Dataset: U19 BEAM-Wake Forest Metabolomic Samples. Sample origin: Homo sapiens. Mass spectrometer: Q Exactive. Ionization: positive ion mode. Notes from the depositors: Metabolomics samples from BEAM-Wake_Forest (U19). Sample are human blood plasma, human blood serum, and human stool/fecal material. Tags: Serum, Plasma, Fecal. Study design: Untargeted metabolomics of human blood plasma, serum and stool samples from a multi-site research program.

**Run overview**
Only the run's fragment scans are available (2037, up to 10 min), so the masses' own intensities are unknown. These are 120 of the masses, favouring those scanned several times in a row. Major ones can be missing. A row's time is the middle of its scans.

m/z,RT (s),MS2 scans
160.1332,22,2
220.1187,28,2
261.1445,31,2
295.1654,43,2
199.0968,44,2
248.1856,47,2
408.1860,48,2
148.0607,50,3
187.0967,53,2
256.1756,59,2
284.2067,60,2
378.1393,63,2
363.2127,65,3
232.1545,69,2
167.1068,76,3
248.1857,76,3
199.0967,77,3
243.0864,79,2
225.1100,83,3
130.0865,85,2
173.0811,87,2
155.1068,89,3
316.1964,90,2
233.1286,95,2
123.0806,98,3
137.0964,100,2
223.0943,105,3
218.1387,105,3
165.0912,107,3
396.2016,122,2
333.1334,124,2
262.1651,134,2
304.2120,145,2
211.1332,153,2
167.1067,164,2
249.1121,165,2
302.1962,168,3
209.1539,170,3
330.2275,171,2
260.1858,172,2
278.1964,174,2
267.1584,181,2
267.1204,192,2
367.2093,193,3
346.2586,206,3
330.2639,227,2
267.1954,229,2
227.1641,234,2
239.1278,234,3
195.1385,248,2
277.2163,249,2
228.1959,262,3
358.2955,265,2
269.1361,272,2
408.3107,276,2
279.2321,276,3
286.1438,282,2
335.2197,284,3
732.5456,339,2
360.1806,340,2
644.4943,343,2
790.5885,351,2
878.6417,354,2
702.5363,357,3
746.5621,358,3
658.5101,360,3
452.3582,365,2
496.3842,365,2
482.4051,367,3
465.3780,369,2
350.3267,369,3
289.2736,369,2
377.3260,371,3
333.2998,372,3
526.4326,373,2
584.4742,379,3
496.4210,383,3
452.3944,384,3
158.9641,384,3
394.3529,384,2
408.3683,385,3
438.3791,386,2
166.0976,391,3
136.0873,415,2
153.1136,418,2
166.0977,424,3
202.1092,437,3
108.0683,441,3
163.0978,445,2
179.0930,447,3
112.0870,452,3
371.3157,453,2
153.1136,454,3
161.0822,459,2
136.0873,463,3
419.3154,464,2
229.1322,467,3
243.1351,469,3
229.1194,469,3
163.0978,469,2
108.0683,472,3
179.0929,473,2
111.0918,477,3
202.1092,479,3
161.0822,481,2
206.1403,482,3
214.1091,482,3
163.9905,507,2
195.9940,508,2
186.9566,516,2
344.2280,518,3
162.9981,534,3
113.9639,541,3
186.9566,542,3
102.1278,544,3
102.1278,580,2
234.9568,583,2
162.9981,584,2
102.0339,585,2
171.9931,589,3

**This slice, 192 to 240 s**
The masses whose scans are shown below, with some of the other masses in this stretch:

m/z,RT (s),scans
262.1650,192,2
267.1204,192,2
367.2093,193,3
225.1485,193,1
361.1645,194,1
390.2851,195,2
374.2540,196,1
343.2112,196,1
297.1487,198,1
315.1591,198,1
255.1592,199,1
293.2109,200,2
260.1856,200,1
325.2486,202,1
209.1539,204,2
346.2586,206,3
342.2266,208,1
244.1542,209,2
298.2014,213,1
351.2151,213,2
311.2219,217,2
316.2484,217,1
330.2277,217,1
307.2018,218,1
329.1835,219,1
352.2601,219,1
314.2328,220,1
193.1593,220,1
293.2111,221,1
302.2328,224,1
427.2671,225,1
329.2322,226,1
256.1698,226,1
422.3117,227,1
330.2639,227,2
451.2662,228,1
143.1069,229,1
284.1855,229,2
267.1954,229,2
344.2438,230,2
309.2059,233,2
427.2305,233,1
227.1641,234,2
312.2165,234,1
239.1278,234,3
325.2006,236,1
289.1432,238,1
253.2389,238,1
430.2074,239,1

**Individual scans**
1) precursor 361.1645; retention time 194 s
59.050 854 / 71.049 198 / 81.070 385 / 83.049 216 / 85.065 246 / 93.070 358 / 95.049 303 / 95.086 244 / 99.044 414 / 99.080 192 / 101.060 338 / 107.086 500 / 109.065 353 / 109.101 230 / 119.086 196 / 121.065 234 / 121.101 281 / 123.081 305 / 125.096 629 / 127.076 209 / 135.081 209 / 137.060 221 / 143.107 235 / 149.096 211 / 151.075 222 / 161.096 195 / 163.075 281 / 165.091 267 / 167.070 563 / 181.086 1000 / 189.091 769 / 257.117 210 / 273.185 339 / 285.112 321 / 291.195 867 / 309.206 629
Ion formula C20H25O6+; adduct and structure open.
Peaks:
  59.050: C3H7O+
  71.049: C4H7O+
  81.070: C6H9+
  83.049: C5H7O+
  85.065: C5H9O+
  93.070: C7H9+
  95.049: C6H7O+
  95.086: C7H11+
  99.044: C5H7O2+
  99.080: C6H11O+
  101.060: C5H9O2+
  107.086: C8H11+
  109.065: C7H9O+
  109.101: C8H13+
  119.086: C9H11+
  121.065: C8H9O+
  121.101: C9H13+
  123.081: C8H11O+
  125.096: C8H13O+
  127.076: C7H11O2+
  135.081: C9H11O+
  137.060: C8H9O2+
  143.107: C8H15O2+
  149.096: C10H13O+
  151.075: C9H11O2+
  161.096: C11H13O+
  163.075: C10H11O2+
  165.091: C10H13O2+
  167.070: C9H11O3+
  181.086: C10H13O3+
  189.091: C12H13O2+
  257.117: C16H17O3+
  273.185: C18H25O2+ (C2O4 lost)
  285.112: C17H17O4+ (C3H8O2 lost)

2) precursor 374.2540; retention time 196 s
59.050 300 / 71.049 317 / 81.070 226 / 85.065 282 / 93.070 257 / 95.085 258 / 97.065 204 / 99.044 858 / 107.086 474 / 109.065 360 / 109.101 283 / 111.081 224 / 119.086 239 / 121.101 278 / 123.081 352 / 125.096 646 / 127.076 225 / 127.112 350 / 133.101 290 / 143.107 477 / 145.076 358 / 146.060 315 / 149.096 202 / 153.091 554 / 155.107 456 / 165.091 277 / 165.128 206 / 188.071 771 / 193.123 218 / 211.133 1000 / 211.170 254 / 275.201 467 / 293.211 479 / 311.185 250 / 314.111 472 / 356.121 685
Ion formula C19H36NO6+; adduct and structure open.
Peaks:
  59.050: C3H7O+
  71.049: C4H7O+
  81.070: C6H9+
  85.065: C5H9O+
  93.070: C7H9+
  95.085: C7H11+
  97.065: C6H9O+
  99.044: C5H7O2+
  107.086: C8H11+
  109.065: C7H9O+
  109.101: C8H13+
  111.081: C7H11O+
  119.086: C9H11+
  121.101: C9H13+
  123.081: C8H11O+
  125.096: C8H13O+
  127.076: C7H11O2+
  127.112: C8H15O+
  133.101: C10H13+
  143.107: C8H15O2+
  149.096: C10H13O+
  153.091: C9H13O2+
  155.107: C9H15O2+
  165.091: C10H13O2+
  165.128: C11H17O+
  188.071: C11H10NO2+
  193.123: C12H17O2+
  211.133: C12H19O3+
  211.170: C13H23O2+
  275.201: C18H27O2+
  293.211: C18H29O3+
  311.185: C17H27O5+

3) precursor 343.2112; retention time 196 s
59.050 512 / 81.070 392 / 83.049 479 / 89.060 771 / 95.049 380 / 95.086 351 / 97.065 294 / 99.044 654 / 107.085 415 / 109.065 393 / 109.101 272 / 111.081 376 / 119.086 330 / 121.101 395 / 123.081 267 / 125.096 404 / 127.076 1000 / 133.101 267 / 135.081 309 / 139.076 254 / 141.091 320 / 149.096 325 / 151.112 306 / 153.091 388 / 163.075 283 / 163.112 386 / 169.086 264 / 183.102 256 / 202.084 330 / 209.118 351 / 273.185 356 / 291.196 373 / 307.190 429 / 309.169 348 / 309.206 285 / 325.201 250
Best ion formula, uncertain: C18H31O6+.
Peaks:
  59.050: C3H7O+
  81.070: C6H9+
  83.049: C5H7O+
  89.060: C4H9O2+
  95.049: C6H7O+
  95.086: C7H11+
  97.065: C6H9O+
  99.044: C5H7O2+
  107.085: C8H11+
  109.065: C7H9O+
  109.101: C8H13+
  111.081: C7H11O+
  119.086: C9H11+
  121.101: C9H13+
  123.081: C8H11O+
  125.096: C8H13O+
  127.076: C7H11O2+
  133.101: C10H13+
  135.081: C9H11O+
  139.076: C8H11O2+
  141.091: C8H13O2+
  149.096: C10H13O+
  151.112: C10H15O+
  153.091: C9H13O2+
  163.075: C10H11O2+
  163.112: C11H15O+
  169.086: C9H13O3+
  183.102: C10H15O3+
  209.118: C12H17O3+
  307.190: C18H27O4+ (2 H2O lost)
  309.169: C17H25O5+
  325.201: C18H29O5+ (H2O lost)

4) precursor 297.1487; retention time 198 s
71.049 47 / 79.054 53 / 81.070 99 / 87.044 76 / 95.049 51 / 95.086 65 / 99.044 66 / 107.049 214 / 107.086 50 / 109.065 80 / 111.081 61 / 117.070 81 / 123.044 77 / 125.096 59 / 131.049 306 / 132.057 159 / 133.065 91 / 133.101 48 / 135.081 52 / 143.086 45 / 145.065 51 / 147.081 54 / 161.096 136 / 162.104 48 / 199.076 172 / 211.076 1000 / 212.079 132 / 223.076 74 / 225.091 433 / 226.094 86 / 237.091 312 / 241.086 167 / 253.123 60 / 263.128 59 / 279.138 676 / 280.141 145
Ion formula C19H21O3+; adduct and structure open.
Peaks:
  71.049: C4H7O+
  79.054: C6H7+
  81.070: C6H9+
  87.044: C4H7O2+
  95.049: C6H7O+
  95.086: C7H11+
  99.044: C5H7O2+
  107.049: C7H7O+
  107.086: C8H11+
  109.065: C7H9O+
  111.081: C7H11O+
  117.070: C9H9+
  123.044: C7H7O2+
  125.096: C8H13O+
  131.049: C9H7O+
  132.057: C9H8O+•
  133.065: C9H9O+
  133.101: C10H13+
  135.081: C9H11O+
  143.086: C11H11+
  145.065: C10H9O+
  147.081: C10H11O+
  161.096: C11H13O+
  199.076: C13H11O2+ (C6H10O lost)
  211.076: C14H11O2+ (C5H10O lost)
  223.076: C15H11O2+ (C4H10O lost)
  225.091: C15H13O2+ (C4H8O lost)
  237.091: C16H13O2+ (C3H8O lost)
  241.086: C15H13O3+ (C4H8 lost)
  253.123: C17H17O2+ (C2H4O lost)
  279.138: C19H19O2+ (H2O lost)

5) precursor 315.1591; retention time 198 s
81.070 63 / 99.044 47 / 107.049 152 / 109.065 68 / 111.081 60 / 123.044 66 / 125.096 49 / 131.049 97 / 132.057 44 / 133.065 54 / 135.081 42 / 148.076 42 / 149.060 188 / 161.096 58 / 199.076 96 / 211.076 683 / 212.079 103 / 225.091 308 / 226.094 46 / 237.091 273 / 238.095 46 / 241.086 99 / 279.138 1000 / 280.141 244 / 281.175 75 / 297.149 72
Ion formula C19H23O4+; adduct and structure open.
Peaks:
  81.070: C6H9+
  99.044: C5H7O2+
  107.049: C7H7O+
  109.065: C7H9O+
  111.081: C7H11O+
  123.044: C7H7O2+
  125.096: C8H13O+
  131.049: C9H7O+
  133.065: C9H9O+
  135.081: C9H11O+
  149.060: C9H9O2+
  161.096: C11H13O+
  199.076: C13H11O2+
  211.076: C14H11O2+
  225.091: C15H13O2+ (C4H10O2 lost)
  237.091: C16H13O2+
  241.086: C15H13O3+ (C4H10O lost)
  279.138: C19H19O2+ (2 H2O lost)
  297.149: C19H21O3+ (H2O lost)

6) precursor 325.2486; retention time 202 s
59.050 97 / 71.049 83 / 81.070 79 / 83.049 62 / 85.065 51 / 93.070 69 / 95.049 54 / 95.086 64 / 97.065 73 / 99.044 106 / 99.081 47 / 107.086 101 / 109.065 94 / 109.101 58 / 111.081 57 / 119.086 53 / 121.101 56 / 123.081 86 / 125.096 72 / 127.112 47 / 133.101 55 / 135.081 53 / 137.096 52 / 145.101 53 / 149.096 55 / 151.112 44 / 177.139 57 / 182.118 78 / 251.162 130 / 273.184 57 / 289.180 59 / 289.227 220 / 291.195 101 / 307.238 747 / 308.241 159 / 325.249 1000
Ion C18H33N2O3+, likely [M+H]+ of C18H32N2O3; structure open.
Peaks:
  59.050: C3H7O+
  71.049: C4H7O+
  81.070: C6H9+
  83.049: C5H7O+
  85.065: C5H9O+
  93.070: C7H9+
  95.049: C6H7O+
  95.086: C7H11+
  97.065: C6H9O+
  99.044: C5H7O2+
  99.081: C6H11O+
  107.086: C8H11+
  109.065: C7H9O+
  109.101: C8H13+
  111.081: C7H11O+
  119.086: C9H11+
  121.101: C9H13+
  123.081: C8H11O+
  125.096: C8H13O+
  127.112: C8H15O+
  133.101: C10H13+
  135.081: C9H11O+
  137.096: C9H13O+
  145.101: C11H13+
  149.096: C10H13O+
  151.112: C10H15O+
  177.139: C11H17N2+
  182.118: C10H16NO2+
  289.227: C18H29N2O+ (2 H2O lost)
  307.238: C18H31N2O2+ (H2O lost)
  325.249: C18H33N2O3+ precursor

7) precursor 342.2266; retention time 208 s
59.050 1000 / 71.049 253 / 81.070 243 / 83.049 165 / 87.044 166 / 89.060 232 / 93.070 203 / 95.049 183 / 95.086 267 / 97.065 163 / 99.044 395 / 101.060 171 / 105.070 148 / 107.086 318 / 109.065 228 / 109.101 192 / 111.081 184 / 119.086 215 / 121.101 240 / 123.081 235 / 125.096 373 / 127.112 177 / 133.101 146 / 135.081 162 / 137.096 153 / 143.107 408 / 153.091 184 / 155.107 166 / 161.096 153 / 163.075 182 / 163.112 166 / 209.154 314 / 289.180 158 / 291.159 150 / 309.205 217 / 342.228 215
Fragments with one fitting formula: 163.112 C11H15O+, 155.107 C9H15O2+, 143.107 C8H15O2+, 137.096 C9H13O+, 135.081 C9H11O+, 133.101 C10H13+, 127.112 C8H15O+, 125.096 C8H13O+, 123.081 C8H11O+, 121.101 C9H13+, 119.086 C9H11+, 111.081 C7H11O+, 109.101 C8H13+, 109.065 C7H9O+, 107.086 C8H11+, 105.070 C8H9+, 101.060 C5H9O2+, 99.044 C5H7O2+, 97.065 C6H9O+, 95.086 C7H11+, 95.049 C6H7O+, 93.070 C7H9+, 89.060 C4H9O2+, 87.044 C4H7O2+, 83.049 C5H7O+, 81.070 C6H9+, 71.049 C4H7O+, 59.050 C3H7O+. Formula candidates: C18H32NO5+, score 0.46.

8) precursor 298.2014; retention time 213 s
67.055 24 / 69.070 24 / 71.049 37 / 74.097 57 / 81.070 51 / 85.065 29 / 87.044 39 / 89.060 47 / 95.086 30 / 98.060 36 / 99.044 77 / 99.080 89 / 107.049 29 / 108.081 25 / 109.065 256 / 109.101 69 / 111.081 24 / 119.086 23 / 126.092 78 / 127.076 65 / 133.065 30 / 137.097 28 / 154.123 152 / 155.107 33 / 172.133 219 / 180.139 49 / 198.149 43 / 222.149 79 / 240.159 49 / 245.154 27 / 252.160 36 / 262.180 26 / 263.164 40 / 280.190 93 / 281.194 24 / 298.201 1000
Ion formula C16H28NO4+; adduct and structure open.
Peaks:
  67.055: C5H7+
  69.070: C5H9+
  71.049: C4H7O+
  74.097: C4H12N+
  81.070: C6H9+
  85.065: C5H9O+
  87.044: C4H7O2+
  95.086: C7H11+
  98.060: C5H8NO+
  99.044: C5H7O2+
  99.080: C6H11O+
  107.049: C7H7O+
  108.081: C7H10N+
  109.065: C7H9O+
  109.101: C8H13+
  111.081: C7H11O+
  119.086: C9H11+
  126.092: C7H12NO+
  127.076: C7H11O2+
  133.065: C9H9O+
  137.097: C9H13O+
  154.123: C9H16NO+
  155.107: C9H15O2+
  172.133: C9H18NO2+
  180.139: C11H18NO+
  198.149: C11H20NO2+
  222.149: C13H20NO2+ (C3H8O2 lost)
  240.159: C13H22NO3+ (C3H6O lost)
  245.154: C16H21O2+ (2 H2O + NH3 lost)
  252.160: C14H22NO3+ (C2H6O lost)
  262.180: C16H24NO2+ (2 H2O lost)
  263.164: C16H23O3+ (H2O + NH3 lost)
  280.190: C16H26NO3+ (H2O lost)
  298.201: C16H28NO4+ precursor

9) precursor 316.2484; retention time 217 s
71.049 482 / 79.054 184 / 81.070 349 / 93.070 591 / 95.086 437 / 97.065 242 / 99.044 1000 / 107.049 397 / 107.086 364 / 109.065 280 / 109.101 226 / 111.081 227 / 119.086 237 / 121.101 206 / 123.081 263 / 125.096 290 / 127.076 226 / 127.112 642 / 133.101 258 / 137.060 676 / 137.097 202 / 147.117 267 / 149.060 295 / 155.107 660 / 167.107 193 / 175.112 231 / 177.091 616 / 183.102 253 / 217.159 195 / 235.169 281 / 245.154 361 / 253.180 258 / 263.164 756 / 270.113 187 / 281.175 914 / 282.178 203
Best ion formula, uncertain: C17H34NO4+. This spectrum alone may not be enough to confirm it.
Peaks:
  71.049: C4H7O+
  79.054: C6H7+
  81.070: C6H9+
  93.070: C7H9+
  95.086: C7H11+
  97.065: C6H9O+
  99.044: C5H7O2+
  107.049: C7H7O+
  107.086: C8H11+
  109.065: C7H9O+
  109.101: C8H13+
  111.081: C7H11O+
  119.086: C9H11+
  121.101: C9H13+
  123.081: C8H11O+
  125.096: C8H13O+
  127.076: C7H11O2+
  127.112: C8H15O+
  133.101: C10H13+
  137.060: C8H9O2+
  137.097: C9H13O+
  147.117: C11H15+
  149.060: C9H9O2+
  155.107: C9H15O2+
  167.107: C10H15O2+
  217.159: C15H21O+
  235.169: C15H23O2+
  253.180: C15H25O3+

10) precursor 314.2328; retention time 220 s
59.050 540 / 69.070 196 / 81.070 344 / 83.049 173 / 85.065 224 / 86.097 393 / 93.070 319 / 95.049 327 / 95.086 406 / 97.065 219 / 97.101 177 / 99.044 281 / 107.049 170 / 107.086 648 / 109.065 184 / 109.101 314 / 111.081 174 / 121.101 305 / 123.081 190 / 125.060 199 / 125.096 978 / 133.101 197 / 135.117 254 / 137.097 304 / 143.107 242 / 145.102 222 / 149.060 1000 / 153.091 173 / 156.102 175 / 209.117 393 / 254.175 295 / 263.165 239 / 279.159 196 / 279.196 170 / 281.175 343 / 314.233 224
Ion formula C17H32NO4+; adduct and structure open.
Peaks:
  59.050: C3H7O+
  69.070: C5H9+
  81.070: C6H9+
  83.049: C5H7O+
  85.065: C5H9O+
  93.070: C7H9+
  95.049: C6H7O+
  95.086: C7H11+
  97.065: C6H9O+
  97.101: C7H13+
  99.044: C5H7O2+
  107.049: C7H7O+
  107.086: C8H11+
  109.065: C7H9O+
  109.101: C8H13+
  111.081: C7H11O+
  121.101: C9H13+
  123.081: C8H11O+
  125.060: C7H9O2+
  125.096: C8H13O+
  133.101: C10H13+
  135.117: C10H15+
  137.097: C9H13O+
  143.107: C8H15O2+
  145.102: C11H13+
  149.060: C9H9O2+
  153.091: C9H13O2+
  156.102: C8H14NO2+
  254.175: C14H24NO3+ (C3H8O lost)
  279.196: C17H27O3+ (H2O + NH3 lost)
  314.233: C17H32NO4+ precursor

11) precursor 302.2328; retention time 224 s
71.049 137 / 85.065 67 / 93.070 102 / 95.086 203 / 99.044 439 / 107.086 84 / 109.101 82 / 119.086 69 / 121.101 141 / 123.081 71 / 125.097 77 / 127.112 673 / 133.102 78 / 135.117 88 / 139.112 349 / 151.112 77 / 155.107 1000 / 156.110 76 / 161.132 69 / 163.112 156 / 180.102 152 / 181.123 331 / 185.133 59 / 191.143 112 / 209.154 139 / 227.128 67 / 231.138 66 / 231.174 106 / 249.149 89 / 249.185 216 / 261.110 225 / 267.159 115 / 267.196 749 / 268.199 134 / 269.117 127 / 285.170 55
Ion C16H32NO4+, likely [M+NH4]+ of C16H28O4; structure open.
Peaks:
  71.049: C4H7O+
  85.065: C5H9O+
  93.070: C7H9+
  95.086: C7H11+
  99.044: C5H7O2+
  107.086: C8H11+
  109.101: C8H13+
  119.086: C9H11+
  121.101: C9H13+
  123.081: C8H11O+
  125.097: C8H13O+
  127.112: C8H15O+
  133.102: C10H13+
  135.117: C10H15+
  139.112: C9H15O+
  151.112: C10H15O+
  155.107: C9H15O2+
  161.132: C12H17+
  163.112: C11H15O+
  185.133: C14H17+
  191.143: C13H19O+
  209.154: C13H21O2+
  231.174: C16H23O+
  249.185: C16H25O2+ (2 H2O + NH3 lost)
  267.196: C16H27O3+ (H2O + NH3 lost)

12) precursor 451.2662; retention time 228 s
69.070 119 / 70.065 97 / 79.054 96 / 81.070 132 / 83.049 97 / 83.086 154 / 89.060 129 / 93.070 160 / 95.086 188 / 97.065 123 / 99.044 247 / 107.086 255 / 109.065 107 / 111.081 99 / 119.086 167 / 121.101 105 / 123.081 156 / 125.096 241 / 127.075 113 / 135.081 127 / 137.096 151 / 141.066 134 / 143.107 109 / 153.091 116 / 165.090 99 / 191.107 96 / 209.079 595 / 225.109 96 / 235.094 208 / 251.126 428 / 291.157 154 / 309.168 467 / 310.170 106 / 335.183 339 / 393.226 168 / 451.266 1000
Fragments with one fitting formula: 143.107 C8H15O2+, 141.066 C6H9N2O2+, 137.096 C9H13O+, 135.081 C9H11O+, 127.075 C7H11O2+, 125.096 C8H13O+, 123.081 C8H11O+, 121.101 C9H13+, 119.086 C9H11+, 111.081 C7H11O+, 109.065 C7H9O+, 107.086 C8H11+, 99.044 C5H7O2+, 97.065 C6H9O+, 95.086 C7H11+, 93.070 C7H9+, 89.060 C4H9O2+, 83.086 C6H11+, 83.049 C5H7O+, 81.070 C6H9+, 79.054 C6H7+, 70.065 C4H8N+, 69.070 C5H9+. Formula candidates: C21H35N6O5+, score 0.28.

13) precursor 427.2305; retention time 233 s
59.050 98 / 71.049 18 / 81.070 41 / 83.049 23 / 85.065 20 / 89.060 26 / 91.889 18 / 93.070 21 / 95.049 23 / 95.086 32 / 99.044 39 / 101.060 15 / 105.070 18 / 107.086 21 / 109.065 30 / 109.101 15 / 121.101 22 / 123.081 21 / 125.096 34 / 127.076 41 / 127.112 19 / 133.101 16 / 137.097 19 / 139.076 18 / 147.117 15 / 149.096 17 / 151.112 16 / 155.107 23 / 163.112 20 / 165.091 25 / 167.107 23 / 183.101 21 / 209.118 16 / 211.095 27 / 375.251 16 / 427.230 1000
Ion C20H36NaO8+, likely [M+Na]+ of C20H36O8; structure open.
Peaks:
  59.050: C3H7O+
  71.049: C4H7O+
  81.070: C6H9+
  83.049: C5H7O+
  85.065: C5H9O+
  89.060: C4H9O2+
  93.070: C7H9+
  95.049: C6H7O+
  95.086: C7H11+
  99.044: C5H7O2+
  101.060: C5H9O2+
  105.070: C8H9+
  107.086: C8H11+
  109.065: C7H9O+
  109.101: C8H13+
  121.101: C9H13+
  123.081: C8H11O+
  125.096: C8H13O+
  127.076: C7H11O2+
  127.112: C8H15O+
  133.101: C10H13+
  137.097: C9H13O+
  139.076: C8H11O2+
  147.117: C11H15+
  149.096: C10H13O+
  151.112: C10H15O+
  155.107: C9H15O2+
  163.112: C11H15O+
  165.091: C10H13O2+
  167.107: C10H15O2+
  183.101: C10H15O3+
  209.118: C12H17O3+
  211.095: C9H16NaO4+
  427.230: C20H36NaO8+ precursor

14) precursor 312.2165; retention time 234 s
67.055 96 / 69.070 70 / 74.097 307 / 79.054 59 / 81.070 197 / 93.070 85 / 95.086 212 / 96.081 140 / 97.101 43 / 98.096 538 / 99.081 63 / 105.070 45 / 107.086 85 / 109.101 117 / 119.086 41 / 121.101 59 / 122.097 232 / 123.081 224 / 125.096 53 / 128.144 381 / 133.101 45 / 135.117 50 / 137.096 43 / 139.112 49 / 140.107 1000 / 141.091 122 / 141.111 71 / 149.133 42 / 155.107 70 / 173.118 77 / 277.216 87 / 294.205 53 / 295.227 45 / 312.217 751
Formula C17H29NO4 ([M+H]+), rings plus double bonds: 4. No structure assigned.
Peaks:
  67.055: C5H7+
  69.070: C5H9+
  74.097: C4H12N+
  79.054: C6H7+
  81.070: C6H9+
  93.070: C7H9+
  95.086: C7H11+
  96.081: C6H10N+
  97.101: C7H13+
  98.096: C6H12N+
  99.081: C6H11O+
  105.070: C8H9+
  107.086: C8H11+
  109.101: C8H13+
  119.086: C9H11+
  121.101: C9H13+
  122.097: C8H12N+
  123.081: C8H11O+
  125.096: C8H13O+
  128.144: C8H18N+
  133.101: C10H13+
  135.117: C10H15+
  137.096: C9H13O+
  139.112: C9H15O+
  140.107: C8H14NO+
  141.091: C8H13O2+
  149.133: C11H17+
  155.107: C9H15O2+
  173.118: C9H17O3+
  312.217: C17H30NO4+ precursor

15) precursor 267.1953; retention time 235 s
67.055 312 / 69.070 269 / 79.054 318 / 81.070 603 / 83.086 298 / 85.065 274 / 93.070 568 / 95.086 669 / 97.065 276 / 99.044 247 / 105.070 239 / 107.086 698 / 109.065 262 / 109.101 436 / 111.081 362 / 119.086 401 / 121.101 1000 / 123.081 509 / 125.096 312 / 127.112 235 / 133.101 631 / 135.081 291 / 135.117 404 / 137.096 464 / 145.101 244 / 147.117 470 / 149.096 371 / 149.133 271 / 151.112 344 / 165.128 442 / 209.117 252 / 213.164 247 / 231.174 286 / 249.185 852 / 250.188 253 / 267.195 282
Appears at about the same time as scan 11, and together they fit one molecule, C16H28O4, as [M+NH4]+ there and [M+H-H2O]+ here. So this ion is probably C16H27O3+.
Peaks:
  67.055: C5H7+
  69.070: C5H9+
  79.054: C6H7+
  81.070: C6H9+
  83.086: C6H11+
  93.070: C7H9+
  95.086: C7H11+
  97.065: C6H9O+
  105.070: C8H9+
  107.086: C8H11+
  109.065: C7H9O+
  109.101: C8H13+
  111.081: C7H11O+
  119.086: C9H11+
  121.101: C9H13+
  123.081: C8H11O+
  125.096: C8H13O+
  133.101: C10H13+
  135.081: C9H11O+
  135.117: C10H15+
  137.096: C9H13O+
  145.101: C11H13+
  147.117: C11H15+
  149.096: C10H13O+
  149.133: C11H17+
  151.112: C10H15O+
  165.128: C11H17O+
  213.164: C16H21+ (3 H2O lost)
  231.174: C16H23O+ (2 H2O lost)
  249.185: C16H25O2+ (H2O lost)
  267.195: C16H27O3+ precursor

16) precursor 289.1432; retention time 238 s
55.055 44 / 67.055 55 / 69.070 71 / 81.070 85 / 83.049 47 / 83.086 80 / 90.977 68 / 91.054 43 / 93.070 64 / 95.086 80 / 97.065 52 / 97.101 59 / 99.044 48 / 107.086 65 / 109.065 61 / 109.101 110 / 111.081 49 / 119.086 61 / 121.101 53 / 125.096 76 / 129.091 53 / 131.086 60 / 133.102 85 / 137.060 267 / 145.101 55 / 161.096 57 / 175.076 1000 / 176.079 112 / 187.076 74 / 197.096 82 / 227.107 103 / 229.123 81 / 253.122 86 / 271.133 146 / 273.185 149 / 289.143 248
Ion formula C17H21O4+; adduct and structure open.
Peaks:
  55.055: C4H7+
  67.055: C5H7+
  69.070: C5H9+
  81.070: C6H9+
  83.049: C5H7O+
  83.086: C6H11+
  91.054: C7H7+
  93.070: C7H9+
  95.086: C7H11+
  97.065: C6H9O+
  97.101: C7H13+
  99.044: C5H7O2+
  107.086: C8H11+
  109.065: C7H9O+
  109.101: C8H13+
  111.081: C7H11O+
  119.086: C9H11+
  121.101: C9H13+
  125.096: C8H13O+
  129.091: C7H13O2+
  131.086: C10H11+
  133.102: C10H13+
  137.060: C8H9O2+
  145.101: C11H13+
  161.096: C11H13O+
  175.076: C11H11O2+
  187.076: C12H11O2+
  197.096: C14H13O+ (C3H8O3 lost)
  227.107: C15H15O2+ (C2H6O2 lost)
  229.123: C15H17O2+ (C2H4O2 lost)
  253.122: C17H17O2+ (2 H2O lost)
  271.133: C17H19O3+ (H2O lost)
  289.143: C17H21O4+ precursor

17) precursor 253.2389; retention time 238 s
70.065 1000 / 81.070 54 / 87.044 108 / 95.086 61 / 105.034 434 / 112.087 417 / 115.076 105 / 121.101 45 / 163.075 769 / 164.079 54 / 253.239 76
Fragments with one fitting formula: 112.087 C5H10N3+, 70.065 C4H8N+.

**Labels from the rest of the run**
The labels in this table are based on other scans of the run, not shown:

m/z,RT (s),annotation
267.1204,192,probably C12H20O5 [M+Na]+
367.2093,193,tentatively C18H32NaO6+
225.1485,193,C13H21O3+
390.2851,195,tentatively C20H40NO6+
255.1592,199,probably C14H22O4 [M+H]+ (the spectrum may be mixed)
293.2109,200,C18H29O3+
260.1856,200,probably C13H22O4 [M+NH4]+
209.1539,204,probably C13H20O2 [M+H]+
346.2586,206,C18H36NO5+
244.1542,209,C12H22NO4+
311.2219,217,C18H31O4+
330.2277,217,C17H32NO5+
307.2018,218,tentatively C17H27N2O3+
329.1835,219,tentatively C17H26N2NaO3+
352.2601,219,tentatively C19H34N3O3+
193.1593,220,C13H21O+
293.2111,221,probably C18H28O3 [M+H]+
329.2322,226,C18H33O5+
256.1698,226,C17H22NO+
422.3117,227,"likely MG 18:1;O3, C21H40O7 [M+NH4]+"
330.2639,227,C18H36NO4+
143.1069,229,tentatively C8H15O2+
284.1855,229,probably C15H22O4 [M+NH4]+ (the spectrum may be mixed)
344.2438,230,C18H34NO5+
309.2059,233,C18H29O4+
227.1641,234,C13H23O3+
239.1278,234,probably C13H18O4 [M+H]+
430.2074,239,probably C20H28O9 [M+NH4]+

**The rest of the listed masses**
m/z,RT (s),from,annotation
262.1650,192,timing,probably [M+NH4]+ of the molecule that gives 267.1204 (C12H20O5)
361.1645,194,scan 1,C20H25O6+
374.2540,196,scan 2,C19H36NO6+
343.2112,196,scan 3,tentatively C18H31O6+
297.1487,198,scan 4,C19H21O3+
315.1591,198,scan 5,C19H23O4+
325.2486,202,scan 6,probably C18H32N2O3 [M+H]+
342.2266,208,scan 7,not assigned
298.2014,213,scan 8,C16H28NO4+
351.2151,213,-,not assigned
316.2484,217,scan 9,tentatively C17H34NO4+
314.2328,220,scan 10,C17H32NO4+
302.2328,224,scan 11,probably C16H28O4 [M+NH4]+
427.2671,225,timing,probably [M+Na]+ of the molecule that gives 422.3117 (likely MG 18:1;O3)
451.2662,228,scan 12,not assigned
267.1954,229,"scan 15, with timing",probably [M+H-H2O]+ of the molecule that gives 302.2328 (C16H28O4)
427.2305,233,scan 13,probably C20H36O8 [M+Na]+
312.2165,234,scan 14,probably C17H29NO4 [M+H]+
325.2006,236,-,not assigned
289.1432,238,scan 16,C17H21O4+
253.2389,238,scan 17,not assigned

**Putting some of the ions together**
- At 192 s, 2 masses probably come from one molecule, C12H20O5: 267.1204 [M+Na]+ and 262.1650 [M+NH4]+.
- At 224 s, 2 masses probably come from one molecule, C16H28O4: 302.2328 [M+NH4]+ and 267.1954 [M+H-H2O]+.
- At 227 s, 2 masses probably come from one molecule, likely MG 18:1;O3 (C21H40O7): 422.3117 [M+NH4]+ and 427.2671 [M+Na]+.